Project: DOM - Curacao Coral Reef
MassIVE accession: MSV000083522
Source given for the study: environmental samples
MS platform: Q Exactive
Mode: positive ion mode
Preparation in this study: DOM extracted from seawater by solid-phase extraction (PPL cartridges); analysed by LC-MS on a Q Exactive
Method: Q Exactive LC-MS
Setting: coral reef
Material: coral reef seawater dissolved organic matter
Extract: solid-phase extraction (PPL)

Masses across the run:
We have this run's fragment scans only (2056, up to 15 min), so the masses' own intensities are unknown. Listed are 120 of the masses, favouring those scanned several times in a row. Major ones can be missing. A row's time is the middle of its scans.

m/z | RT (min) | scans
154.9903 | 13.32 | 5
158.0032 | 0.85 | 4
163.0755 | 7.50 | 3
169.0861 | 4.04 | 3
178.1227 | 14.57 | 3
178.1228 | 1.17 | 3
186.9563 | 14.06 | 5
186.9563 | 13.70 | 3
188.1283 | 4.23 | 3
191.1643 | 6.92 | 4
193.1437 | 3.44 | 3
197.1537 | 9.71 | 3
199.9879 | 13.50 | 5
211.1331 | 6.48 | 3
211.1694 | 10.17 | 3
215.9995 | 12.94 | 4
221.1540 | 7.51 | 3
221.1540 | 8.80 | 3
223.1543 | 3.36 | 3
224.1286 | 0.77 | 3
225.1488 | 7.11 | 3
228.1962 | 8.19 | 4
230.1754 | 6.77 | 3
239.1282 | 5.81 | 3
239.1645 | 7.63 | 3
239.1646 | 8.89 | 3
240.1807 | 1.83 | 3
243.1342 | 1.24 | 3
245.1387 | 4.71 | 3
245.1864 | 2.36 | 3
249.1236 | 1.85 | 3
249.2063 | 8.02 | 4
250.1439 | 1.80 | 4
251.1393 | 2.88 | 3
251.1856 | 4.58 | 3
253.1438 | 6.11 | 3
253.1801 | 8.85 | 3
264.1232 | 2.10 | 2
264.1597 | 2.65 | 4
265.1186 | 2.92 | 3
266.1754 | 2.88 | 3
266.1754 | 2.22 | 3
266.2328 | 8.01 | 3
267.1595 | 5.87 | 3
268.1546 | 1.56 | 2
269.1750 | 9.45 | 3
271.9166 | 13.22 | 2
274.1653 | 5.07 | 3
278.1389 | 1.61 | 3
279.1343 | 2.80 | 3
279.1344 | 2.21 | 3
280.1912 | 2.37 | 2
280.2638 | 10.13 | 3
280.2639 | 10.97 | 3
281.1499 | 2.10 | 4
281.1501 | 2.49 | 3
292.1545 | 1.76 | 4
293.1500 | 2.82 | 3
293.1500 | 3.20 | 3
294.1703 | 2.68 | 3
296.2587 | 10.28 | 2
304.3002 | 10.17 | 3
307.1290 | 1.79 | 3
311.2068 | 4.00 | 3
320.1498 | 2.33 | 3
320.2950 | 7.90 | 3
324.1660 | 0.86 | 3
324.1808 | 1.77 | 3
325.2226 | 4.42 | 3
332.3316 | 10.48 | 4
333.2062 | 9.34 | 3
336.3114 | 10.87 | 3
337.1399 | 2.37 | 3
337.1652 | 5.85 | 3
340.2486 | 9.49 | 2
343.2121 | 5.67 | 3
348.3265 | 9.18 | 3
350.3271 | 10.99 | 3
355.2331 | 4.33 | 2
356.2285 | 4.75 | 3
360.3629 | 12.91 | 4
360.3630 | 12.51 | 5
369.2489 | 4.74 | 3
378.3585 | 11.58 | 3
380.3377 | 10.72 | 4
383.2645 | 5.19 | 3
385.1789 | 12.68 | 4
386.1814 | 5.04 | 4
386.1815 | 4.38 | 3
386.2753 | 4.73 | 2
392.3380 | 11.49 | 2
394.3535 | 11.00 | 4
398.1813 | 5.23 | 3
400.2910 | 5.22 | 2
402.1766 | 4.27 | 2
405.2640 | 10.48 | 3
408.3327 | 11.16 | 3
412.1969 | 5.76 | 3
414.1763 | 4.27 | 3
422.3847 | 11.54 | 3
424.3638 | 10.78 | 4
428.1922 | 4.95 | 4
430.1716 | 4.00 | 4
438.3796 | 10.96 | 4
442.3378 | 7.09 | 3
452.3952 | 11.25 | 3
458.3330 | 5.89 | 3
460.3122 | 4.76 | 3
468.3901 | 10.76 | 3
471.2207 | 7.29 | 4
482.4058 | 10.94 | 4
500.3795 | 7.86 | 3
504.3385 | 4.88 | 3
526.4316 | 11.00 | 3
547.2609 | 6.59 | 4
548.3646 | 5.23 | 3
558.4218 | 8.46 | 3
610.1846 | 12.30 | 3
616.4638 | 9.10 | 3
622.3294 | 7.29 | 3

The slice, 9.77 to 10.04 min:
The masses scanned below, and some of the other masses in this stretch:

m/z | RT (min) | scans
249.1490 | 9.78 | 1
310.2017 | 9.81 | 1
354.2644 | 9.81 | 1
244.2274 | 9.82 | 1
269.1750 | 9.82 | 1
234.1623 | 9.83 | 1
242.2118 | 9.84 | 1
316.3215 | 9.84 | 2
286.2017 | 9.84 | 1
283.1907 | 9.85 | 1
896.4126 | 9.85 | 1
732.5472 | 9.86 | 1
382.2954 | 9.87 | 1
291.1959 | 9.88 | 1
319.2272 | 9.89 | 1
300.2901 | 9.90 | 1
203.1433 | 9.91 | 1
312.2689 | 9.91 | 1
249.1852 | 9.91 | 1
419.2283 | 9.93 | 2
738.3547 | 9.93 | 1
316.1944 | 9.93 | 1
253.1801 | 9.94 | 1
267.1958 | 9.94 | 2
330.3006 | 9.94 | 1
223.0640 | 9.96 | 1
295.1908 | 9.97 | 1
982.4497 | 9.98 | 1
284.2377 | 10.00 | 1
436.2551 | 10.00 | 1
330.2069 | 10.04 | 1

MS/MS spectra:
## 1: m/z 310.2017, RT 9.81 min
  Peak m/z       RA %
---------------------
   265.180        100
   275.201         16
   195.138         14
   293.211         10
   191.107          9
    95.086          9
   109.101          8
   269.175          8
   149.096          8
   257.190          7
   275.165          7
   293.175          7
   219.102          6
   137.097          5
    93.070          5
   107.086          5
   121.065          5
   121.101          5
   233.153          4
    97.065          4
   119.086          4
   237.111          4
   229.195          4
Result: Ion formula C17H28NO4+; adduct and structure open.
Fragment ions: 93.070: C7H9+ | 95.086: C7H11+ | 97.065: C6H9O+ | 107.086: C8H11+ | 109.101: C8H13+ | 119.086: C9H11+ | 121.065: C8H9O+ | 121.101: C9H13+ | 137.097: C9H13O+ | 149.096: C10H13O+ | 191.107: C12H15O2+ | 195.138: C12H19O2+ | 233.153: C15H21O2+ | 237.111: C13H17O4+ | 265.180: C16H25O3+ | 269.175: C15H25O4+ | 275.165: C17H23O3+ | 293.175: C17H25O4+

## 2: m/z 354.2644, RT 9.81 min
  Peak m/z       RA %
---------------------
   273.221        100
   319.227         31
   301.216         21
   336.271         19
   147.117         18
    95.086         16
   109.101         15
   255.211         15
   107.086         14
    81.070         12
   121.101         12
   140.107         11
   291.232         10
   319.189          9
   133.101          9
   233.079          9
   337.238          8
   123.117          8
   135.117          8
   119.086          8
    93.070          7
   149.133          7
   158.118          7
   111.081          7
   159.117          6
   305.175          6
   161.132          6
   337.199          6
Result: Ion formula C20H36NO4+; adduct and structure open.
Fragment ions: 81.070: C6H9+ | 93.070: C7H9+ | 95.086: C7H11+ | 107.086: C8H11+ | 109.101: C8H13+ | 111.081: C7H11O+ | 119.086: C9H11+ | 121.101: C9H13+ | 123.117: C9H15+ | 133.101: C10H13+ | 135.117: C10H15+ | 147.117: C11H15+ | 149.133: C11H17+ | 158.118: C8H16NO2+ | 159.117: C12H15+ | 161.132: C12H17+ | 255.211: C19H27+ | 273.221: C19H29O+ | 291.232: C19H31O2+ | 301.216: C20H29O2+ | 319.227: C20H31O3+ | 337.238: C20H33O4+

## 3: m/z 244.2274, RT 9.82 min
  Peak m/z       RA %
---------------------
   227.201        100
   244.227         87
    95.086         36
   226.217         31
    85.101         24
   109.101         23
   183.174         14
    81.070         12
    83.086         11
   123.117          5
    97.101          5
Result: Tentatively N-lauroylethanolamine, CCCCCCCCCCCC(=O)NCCO or a related isomer (C14H29NO2, [M+H]+).
Fragment ions: 81.070: C6H9+ | 83.086: C6H11+ | 85.101: C6H13+ | 95.086: C7H11+ | 97.101: C7H13+ | 109.101: C8H13+ | 123.117: C9H15+ | 183.174: C12H23O+ | 226.217: C14H28NO+ | 227.201: C14H27O2+ | 244.227: C14H30NO2+ precursor

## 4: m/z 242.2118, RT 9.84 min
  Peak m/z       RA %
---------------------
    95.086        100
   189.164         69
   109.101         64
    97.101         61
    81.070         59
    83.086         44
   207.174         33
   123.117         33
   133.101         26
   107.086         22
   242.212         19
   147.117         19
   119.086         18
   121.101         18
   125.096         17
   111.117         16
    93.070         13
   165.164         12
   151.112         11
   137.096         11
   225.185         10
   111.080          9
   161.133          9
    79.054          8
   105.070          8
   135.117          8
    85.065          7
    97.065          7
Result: Ion formula C14H28NO2+; adduct and structure open.
Fragment ions: 79.054: C6H7+ | 81.070: C6H9+ | 83.086: C6H11+ | 85.065: C5H9O+ | 93.070: C7H9+ | 95.086: C7H11+ | 97.065: C6H9O+ | 97.101: C7H13+ | 105.070: C8H9+ | 107.086: C8H11+ | 109.101: C8H13+ | 111.080: C7H11O+ | 111.117: C8H15+ | 119.086: C9H11+ | 121.101: C9H13+ | 123.117: C9H15+ | 125.096: C8H13O+ | 133.101: C10H13+ | 147.117: C11H15+ | 161.133: C12H17+ | 165.164: C12H21+ | 189.164: C14H21+ | 207.174: C14H23O+ | 225.185: C14H25O2+ | 242.212: C14H28NO2+ precursor

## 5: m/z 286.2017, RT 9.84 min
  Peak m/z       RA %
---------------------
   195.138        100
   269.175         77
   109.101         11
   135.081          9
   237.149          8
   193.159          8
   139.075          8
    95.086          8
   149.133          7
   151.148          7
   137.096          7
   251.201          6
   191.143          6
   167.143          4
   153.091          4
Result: Ion formula C15H28NO4+; adduct and structure open.
Fragment ions: 95.086: C7H11+ | 109.101: C8H13+ | 135.081: C9H11O+ | 137.096: C9H13O+ | 139.075: C8H11O2+ | 149.133: C11H17+ | 151.148: C11H19+ | 153.091: C9H13O2+ | 167.143: C11H19O+ | 191.143: C13H19O+ | 193.159: C13H21O+ | 195.138: C12H19O2+ | 237.149: C14H21O3+ | 269.175: C15H25O4+

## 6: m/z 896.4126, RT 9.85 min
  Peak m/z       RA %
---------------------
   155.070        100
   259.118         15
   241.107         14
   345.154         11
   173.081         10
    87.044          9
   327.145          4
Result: [M+NH4]+ of C40H62O21, probably CC(O)CC(=O)OC(C)CC(=O)OC(C)CC(=O)OC(C)CC(=O)OC(C)CC(=O)OC(C)CC(=O)OC(C)CC(=O)OC(C)CC(=O)OC(C)CC(=O)OC(C)CC(=O)O.
Fragment ions: 87.044: C4H7O2+ | 155.070: C8H11O3+ | 173.081: C8H13O4+ | 241.107: C12H17O5+ | 259.118: C12H19O6+ | 345.154: C16H25O8+
Ranked candidates for C40H62O21 [M+NH4]+: CC(O)CC(=O)OC(C)CC(=O)OC(C)CC(=O)OC(C)CC(=O)OC(C)CC(=O)OC(C)CC(=O)OC(C)CC(=O)OC(C)CC(=O)OC(C)CC(=O)OC(C)CC(=O)O: 72% | none of these: 28%

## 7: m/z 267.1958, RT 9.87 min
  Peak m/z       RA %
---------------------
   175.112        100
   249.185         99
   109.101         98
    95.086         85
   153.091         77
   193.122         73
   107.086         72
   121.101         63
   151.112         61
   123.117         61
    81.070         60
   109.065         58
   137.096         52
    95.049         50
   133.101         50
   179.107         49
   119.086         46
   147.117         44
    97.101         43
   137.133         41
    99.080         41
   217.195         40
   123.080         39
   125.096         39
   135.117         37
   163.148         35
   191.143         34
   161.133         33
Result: Likely formula C16H26O3 ([M+H]+, ion C16H27O3+).
Fragment ions: 81.070: C6H9+ | 95.049: C6H7O+ | 95.086: C7H11+ | 97.101: C7H13+ | 99.080: C6H11O+ | 107.086: C8H11+ | 109.065: C7H9O+ | 109.101: C8H13+ | 119.086: C9H11+ | 121.101: C9H13+ | 123.080: C8H11O+ | 123.117: C9H15+ | 125.096: C8H13O+ | 133.101: C10H13+ | 135.117: C10H15+ | 137.096: C9H13O+ | 137.133: C10H17+ | 147.117: C11H15+ | 151.112: C10H15O+ | 153.091: C9H13O2+ | 161.133: C12H17+ | 163.148: C12H19+ | 179.107: C11H15O2+ | 191.143: C13H19O+ | 193.122: C12H17O2+ | 249.185: C16H25O2+

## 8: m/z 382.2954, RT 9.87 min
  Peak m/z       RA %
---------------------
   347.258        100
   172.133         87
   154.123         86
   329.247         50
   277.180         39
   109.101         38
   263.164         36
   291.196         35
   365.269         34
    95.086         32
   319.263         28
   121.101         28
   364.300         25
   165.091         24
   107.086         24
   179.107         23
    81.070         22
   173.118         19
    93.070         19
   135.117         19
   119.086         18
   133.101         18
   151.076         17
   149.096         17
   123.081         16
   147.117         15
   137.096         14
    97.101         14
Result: Ion formula C22H40NO4+; adduct and structure open.
Fragment ions: 81.070: C6H9+ | 93.070: C7H9+ | 95.086: C7H11+ | 97.101: C7H13+ | 107.086: C8H11+ | 109.101: C8H13+ | 119.086: C9H11+ | 121.101: C9H13+ | 123.081: C8H11O+ | 133.101: C10H13+ | 135.117: C10H15+ | 137.096: C9H13O+ | 147.117: C11H15+ | 149.096: C10H13O+ | 151.076: C9H11O2+ | 154.123: C9H16NO+ | 165.091: C10H13O2+ | 172.133: C9H18NO2+ | 173.118: C9H17O3+ | 179.107: C11H15O2+ | 319.263: C21H35O2+ | 329.247: C22H33O2+ | 347.258: C22H35O3+ | 365.269: C22H37O4+

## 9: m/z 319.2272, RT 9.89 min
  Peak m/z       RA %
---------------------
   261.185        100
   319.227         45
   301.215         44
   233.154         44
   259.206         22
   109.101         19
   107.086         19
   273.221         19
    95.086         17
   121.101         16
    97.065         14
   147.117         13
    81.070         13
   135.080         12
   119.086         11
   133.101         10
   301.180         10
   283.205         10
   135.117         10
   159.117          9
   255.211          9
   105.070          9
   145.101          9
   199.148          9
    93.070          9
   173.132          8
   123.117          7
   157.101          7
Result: Ion formula C20H31O3+; adduct and structure open.
Fragment ions: 81.070: C6H9+ | 93.070: C7H9+ | 95.086: C7H11+ | 97.065: C6H9O+ | 105.070: C8H9+ | 107.086: C8H11+ | 109.101: C8H13+ | 119.086: C9H11+ | 121.101: C9H13+ | 123.117: C9H15+ | 133.101: C10H13+ | 135.080: C9H11O+ | 135.117: C10H15+ | 145.101: C11H13+ | 147.117: C11H15+ | 157.101: C12H13+ | 159.117: C12H15+ | 173.132: C13H17+ | 199.148: C15H19+ | 233.154: C15H21O2+ | 255.211: C19H27+ | 259.206: C18H27O+ | 261.185: C17H25O2+ | 273.221: C19H29O+ | 283.205: C20H27O+ | 319.227: C20H31O3+ precursor

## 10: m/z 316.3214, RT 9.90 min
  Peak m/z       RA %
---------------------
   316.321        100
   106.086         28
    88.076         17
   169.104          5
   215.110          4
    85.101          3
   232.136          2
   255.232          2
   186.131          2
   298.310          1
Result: Ion formula C19H42NO2+; adduct and structure open.
Fragment ions: 85.101: C6H13+ | 298.310: C19H40NO+ | 316.321: C19H42NO2+ precursor

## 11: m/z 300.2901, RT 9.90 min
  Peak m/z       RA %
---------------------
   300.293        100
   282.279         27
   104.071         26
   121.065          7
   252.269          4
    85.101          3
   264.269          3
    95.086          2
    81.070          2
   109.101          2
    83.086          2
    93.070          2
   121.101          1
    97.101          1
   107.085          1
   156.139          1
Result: Tentative: SPB 18:1;O2 (C18H37NO2, [M+H]+). Class: sphingoid base.
Fragment ions: 81.070: C6H9+ | 83.086: C6H11+ | 85.101: C6H13+ | 93.070: C7H9+ | 95.086: C7H11+ | 97.101: C7H13+ | 107.085: C8H11+ | 109.101: C8H13+ | 121.101: C9H13+ | 252.269: C17H34N+ | 264.269: C18H34N+ | 282.279: C18H36NO+ | 300.293: C18H38NO2+ precursor

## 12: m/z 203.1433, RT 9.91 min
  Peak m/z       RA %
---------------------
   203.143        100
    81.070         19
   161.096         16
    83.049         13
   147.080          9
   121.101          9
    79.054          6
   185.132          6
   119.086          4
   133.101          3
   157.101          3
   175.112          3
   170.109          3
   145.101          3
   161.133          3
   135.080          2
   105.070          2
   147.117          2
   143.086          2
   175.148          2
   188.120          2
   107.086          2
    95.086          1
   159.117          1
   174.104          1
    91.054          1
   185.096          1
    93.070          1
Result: Ion formula C14H19O+; adduct and structure open.
Fragment ions: 79.054: C6H7+ | 81.070: C6H9+ | 83.049: C5H7O+ | 91.054: C7H7+ | 93.070: C7H9+ | 95.086: C7H11+ | 105.070: C8H9+ | 107.086: C8H11+ | 119.086: C9H11+ | 121.101: C9H13+ | 133.101: C10H13+ | 135.080: C9H11O+ | 143.086: C11H11+ | 145.101: C11H13+ | 147.080: C10H11O+ | 147.117: C11H15+ | 157.101: C12H13+ | 159.117: C12H15+ | 161.096: C11H13O+ | 161.133: C12H17+ | 170.109: C13H14+• | 175.112: C12H15O+ | 175.148: C13H19+ | 185.132: C14H17+ | 203.143: C14H19O+ precursor

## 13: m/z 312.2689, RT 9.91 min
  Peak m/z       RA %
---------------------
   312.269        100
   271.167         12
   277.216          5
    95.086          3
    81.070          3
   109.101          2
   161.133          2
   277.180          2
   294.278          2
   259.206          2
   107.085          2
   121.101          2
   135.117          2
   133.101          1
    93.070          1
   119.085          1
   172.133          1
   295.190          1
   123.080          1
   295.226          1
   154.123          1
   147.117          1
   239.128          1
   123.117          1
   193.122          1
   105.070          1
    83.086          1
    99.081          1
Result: Fragments with one fitting formula: 161.133 C12H17+, 147.117 C11H15+, 135.117 C10H15+, 133.101 C10H13+, 123.117 C9H15+, 121.101 C9H13+, 119.085 C9H11+, 109.101 C8H13+, 107.085 C8H11+, 105.070 C8H9+, 99.081 C6H11O+, 95.086 C7H11+, 93.070 C7H9+, 83.086 C6H11+, 81.070 C6H9+.

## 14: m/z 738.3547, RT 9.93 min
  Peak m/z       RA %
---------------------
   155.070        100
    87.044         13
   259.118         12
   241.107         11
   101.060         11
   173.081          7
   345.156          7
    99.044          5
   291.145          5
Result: Likely formula C33H52O17 ([M+NH4]+, ion C33H56NO17+). Likely class: Carboxylic acids and derivatives.
Fragment ions: 87.044: C4H7O2+ | 99.044: C5H7O2+ | 101.060: C5H9O2+ | 155.070: C8H11O3+ | 173.081: C8H13O4+ | 241.107: C12H17O5+ | 259.118: C12H19O6+
Ranked candidates for C33H52O17 [M+NH4]+: COC(=O)CC(C)OC(=O)CC(C)OC(=O)CC(C)OC(=O)CC(C)OC(=O)CC(C)OC(=O)CC(C)OC(=O)CC(C)OC(=O)CC(C)O (in silico): 19% | none of these: 81%

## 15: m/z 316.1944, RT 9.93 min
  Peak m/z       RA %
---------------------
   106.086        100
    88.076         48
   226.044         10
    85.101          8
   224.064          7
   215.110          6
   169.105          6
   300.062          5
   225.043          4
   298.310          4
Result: Likely formula C16H29NO3S ([M+H]+, ion C16H30NO3S+). A better scan would help confirm this.
Fragment ions: 85.101: C6H13+ | 88.076: C4H10NO+ | 106.086: C4H12NO2+ | 169.105: C10H17S+ | 215.110: C11H19O2S+

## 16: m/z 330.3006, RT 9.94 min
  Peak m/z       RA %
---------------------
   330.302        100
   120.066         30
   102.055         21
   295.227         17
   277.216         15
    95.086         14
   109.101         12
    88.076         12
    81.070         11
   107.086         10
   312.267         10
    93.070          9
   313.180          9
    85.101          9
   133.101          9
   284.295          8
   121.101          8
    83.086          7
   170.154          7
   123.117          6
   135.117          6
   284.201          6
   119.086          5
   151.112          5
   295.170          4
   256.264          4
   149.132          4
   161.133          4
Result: Likely CCCCCCCCCCCCCCCNC(C(=O)O)C(C)O or a close isomer (C19H39NO3, [M+H]+).
Fragment ions: 81.070: C6H9+ | 83.086: C6H11+ | 85.101: C6H13+ | 88.076: C4H10NO+ | 93.070: C7H9+ | 95.086: C7H11+ | 102.055: C4H8NO2+ | 107.086: C8H11+ | 109.101: C8H13+ | 119.086: C9H11+ | 120.066: C4H10NO3+ | 121.101: C9H13+ | 123.117: C9H15+ | 133.101: C10H13+ | 135.117: C10H15+ | 149.132: C11H17+ | 151.112: C10H15O+ | 161.133: C12H17+ | 170.154: C10H20NO+ | 256.264: C16H34NO+ | 284.295: C18H38NO+ | 330.302: C19H40NO3+ precursor
Ranked candidates for C19H39NO3 [M+H]+: CCCCCCCCCCCCCCCNC(C(=O)O)C(C)O: 36% | none of these: 64%

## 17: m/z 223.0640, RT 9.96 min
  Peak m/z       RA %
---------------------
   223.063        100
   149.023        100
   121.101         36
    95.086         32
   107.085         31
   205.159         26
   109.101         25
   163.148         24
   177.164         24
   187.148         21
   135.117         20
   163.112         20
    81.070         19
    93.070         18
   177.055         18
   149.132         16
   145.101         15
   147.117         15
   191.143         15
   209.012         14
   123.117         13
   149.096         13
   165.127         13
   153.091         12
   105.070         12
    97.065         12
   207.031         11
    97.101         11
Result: Fragments with one fitting formula: 107.085 C8H11+, 105.070 C8H9+, 97.101 C7H13+, 97.065 C6H9O+, 95.086 C7H11+, 93.070 C7H9+, 81.070 C6H9+.

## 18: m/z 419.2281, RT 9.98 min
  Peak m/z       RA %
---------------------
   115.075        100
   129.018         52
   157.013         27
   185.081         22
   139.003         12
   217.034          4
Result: Tentatively CCCCOC(=O)COC(=O)CC(O)(CC(=O)OCCCC)C(=O)OCCCC or a related isomer (C20H34O9, [M+H]+).
Fragment ions: 115.075: C6H11O2+ | 129.018: C5H5O4+ | 157.013: C6H5O5+ | 185.081: C9H13O4+ | 217.034: C8H9O7+

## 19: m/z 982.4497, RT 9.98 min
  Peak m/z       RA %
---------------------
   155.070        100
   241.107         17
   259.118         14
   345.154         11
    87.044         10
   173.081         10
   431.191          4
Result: Likely formula C44H68O23 ([M+NH4]+, ion C44H72NO23+).
Fragment ions: 87.044: C4H7O2+ | 155.070: C8H11O3+ | 173.081: C8H13O4+ | 241.107: C12H17O5+ | 259.118: C12H19O6+ | 345.154: C16H25O8+ | 431.191: C20H31O10+
Ranked candidates for C44H68O23 [M+NH4]+: CC(O)CC(=O)OC(C)CC(=O)OC(C)CC(=O)OC(C)CC(=O)OC(C)CC(=O)OC(C)CC(=O)OC(C)CC(=O)OC(C)CC(=O)OC(C)CC(=O)OC(C)CC(=O)OC(C)CC(=O)O (in silico): 20% | none of these: 80%

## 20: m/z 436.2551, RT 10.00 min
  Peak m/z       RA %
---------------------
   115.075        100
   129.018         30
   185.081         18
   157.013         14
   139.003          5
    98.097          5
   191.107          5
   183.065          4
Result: Elutes with scan 18, and together they fit one molecule, C20H34O9, as [M+H]+ there and [M+NH4]+ here. Tentatively CCCCOC(=O)COC(=O)CC(O)(CC(=O)OCCCC)C(=O)OCCCC or a related isomer (C20H34O9, [M+NH4]+). Likely class: Carboxylic acids and derivatives.
Fragment ions: 115.075: C6H11O2+ | 129.018: C5H5O4+ | 157.013: C6H5O5+ | 183.065: C9H11O4+ | 185.081: C9H13O4+ | 191.107: C12H15O2+

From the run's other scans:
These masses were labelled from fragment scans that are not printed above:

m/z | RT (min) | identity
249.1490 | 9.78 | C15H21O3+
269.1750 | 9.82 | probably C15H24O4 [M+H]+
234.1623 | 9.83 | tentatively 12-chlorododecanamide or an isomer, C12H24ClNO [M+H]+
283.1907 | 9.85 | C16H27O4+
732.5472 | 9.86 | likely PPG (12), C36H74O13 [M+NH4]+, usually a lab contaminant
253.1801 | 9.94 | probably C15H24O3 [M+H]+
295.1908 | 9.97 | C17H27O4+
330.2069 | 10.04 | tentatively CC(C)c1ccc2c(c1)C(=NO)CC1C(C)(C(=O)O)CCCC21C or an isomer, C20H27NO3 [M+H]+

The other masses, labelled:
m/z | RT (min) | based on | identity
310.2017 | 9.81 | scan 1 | C17H28NO4+
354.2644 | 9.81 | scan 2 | C20H36NO4+
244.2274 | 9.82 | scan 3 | tentatively N-lauroylethanolamine or an isomer, C14H29NO2 [M+H]+, though it lies in a PEG-type series
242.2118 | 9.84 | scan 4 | C14H28NO2+
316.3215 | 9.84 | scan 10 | C19H42NO2+
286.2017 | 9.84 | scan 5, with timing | probably [M+NH4]+ of the molecule that gives 269.1750 (C15H24O4)
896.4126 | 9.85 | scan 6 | likely CC(O)CC(=O)OC(C)CC(=O)OC(C)CC(=O)OC(C)CC(=O)OC(C)CC(=O)OC(C)CC(=O)OC(C)CC(=O)OC(C)CC(=O)OC(C)CC(=O)OC(C)CC(=O)O, C40H62O21 [M+NH4]+
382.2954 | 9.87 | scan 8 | C22H40NO4+
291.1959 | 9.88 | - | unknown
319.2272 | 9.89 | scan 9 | C20H31O3+
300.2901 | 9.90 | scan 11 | tentatively SPB 18:1;O2 or an isomer, C18H37NO2 [M+H]+
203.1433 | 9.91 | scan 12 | C14H19O+
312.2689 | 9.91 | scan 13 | unknown
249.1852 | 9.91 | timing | probably [M+H-H2O]+ of the molecule that gives 267.1958 (C16H26O3)
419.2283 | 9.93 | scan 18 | tentatively CCCCOC(=O)COC(=O)CC(O)(CC(=O)OCCCC)C(=O)OCCCC or an isomer, C20H34O9 [M+H]+, usually a lab contaminant
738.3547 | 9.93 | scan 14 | probably C33H52O17 [M+NH4]+
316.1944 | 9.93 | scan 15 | probably C16H29NO3S [M+H]+
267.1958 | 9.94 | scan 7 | probably C16H26O3 [M+H]+
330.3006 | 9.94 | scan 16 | likely CCCCCCCCCCCCCCCNC(C(=O)O)C(C)O or an isomer, C19H39NO3 [M+H]+
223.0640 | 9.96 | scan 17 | unknown
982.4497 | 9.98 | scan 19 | probably C44H68O23 [M+NH4]+
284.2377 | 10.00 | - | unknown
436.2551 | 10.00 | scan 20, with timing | probably [M+NH4]+ of the molecule that gives 419.2283 (C20H34O9), usually a lab contaminant

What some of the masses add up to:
- At 9.82 min, 2 masses probably come from one molecule, C15H24O4: 269.1750 [M+H]+ and 286.2017 [M+NH4]+.
- At 9.93 min, 2 masses probably come from one molecule, tentatively CCCCOC(=O)COC(=O)CC(O)(CC(=O)OCCCC)C(=O)OCCCC or an isomer (C20H34O9), usually a lab contaminant: 419.2283 [M+H]+ and 436.2551 [M+NH4]+.
- At 9.94 min, 2 masses probably come from one molecule, C16H26O3: 267.1958 [M+H]+ and 249.1852 [M+H-H2O]+.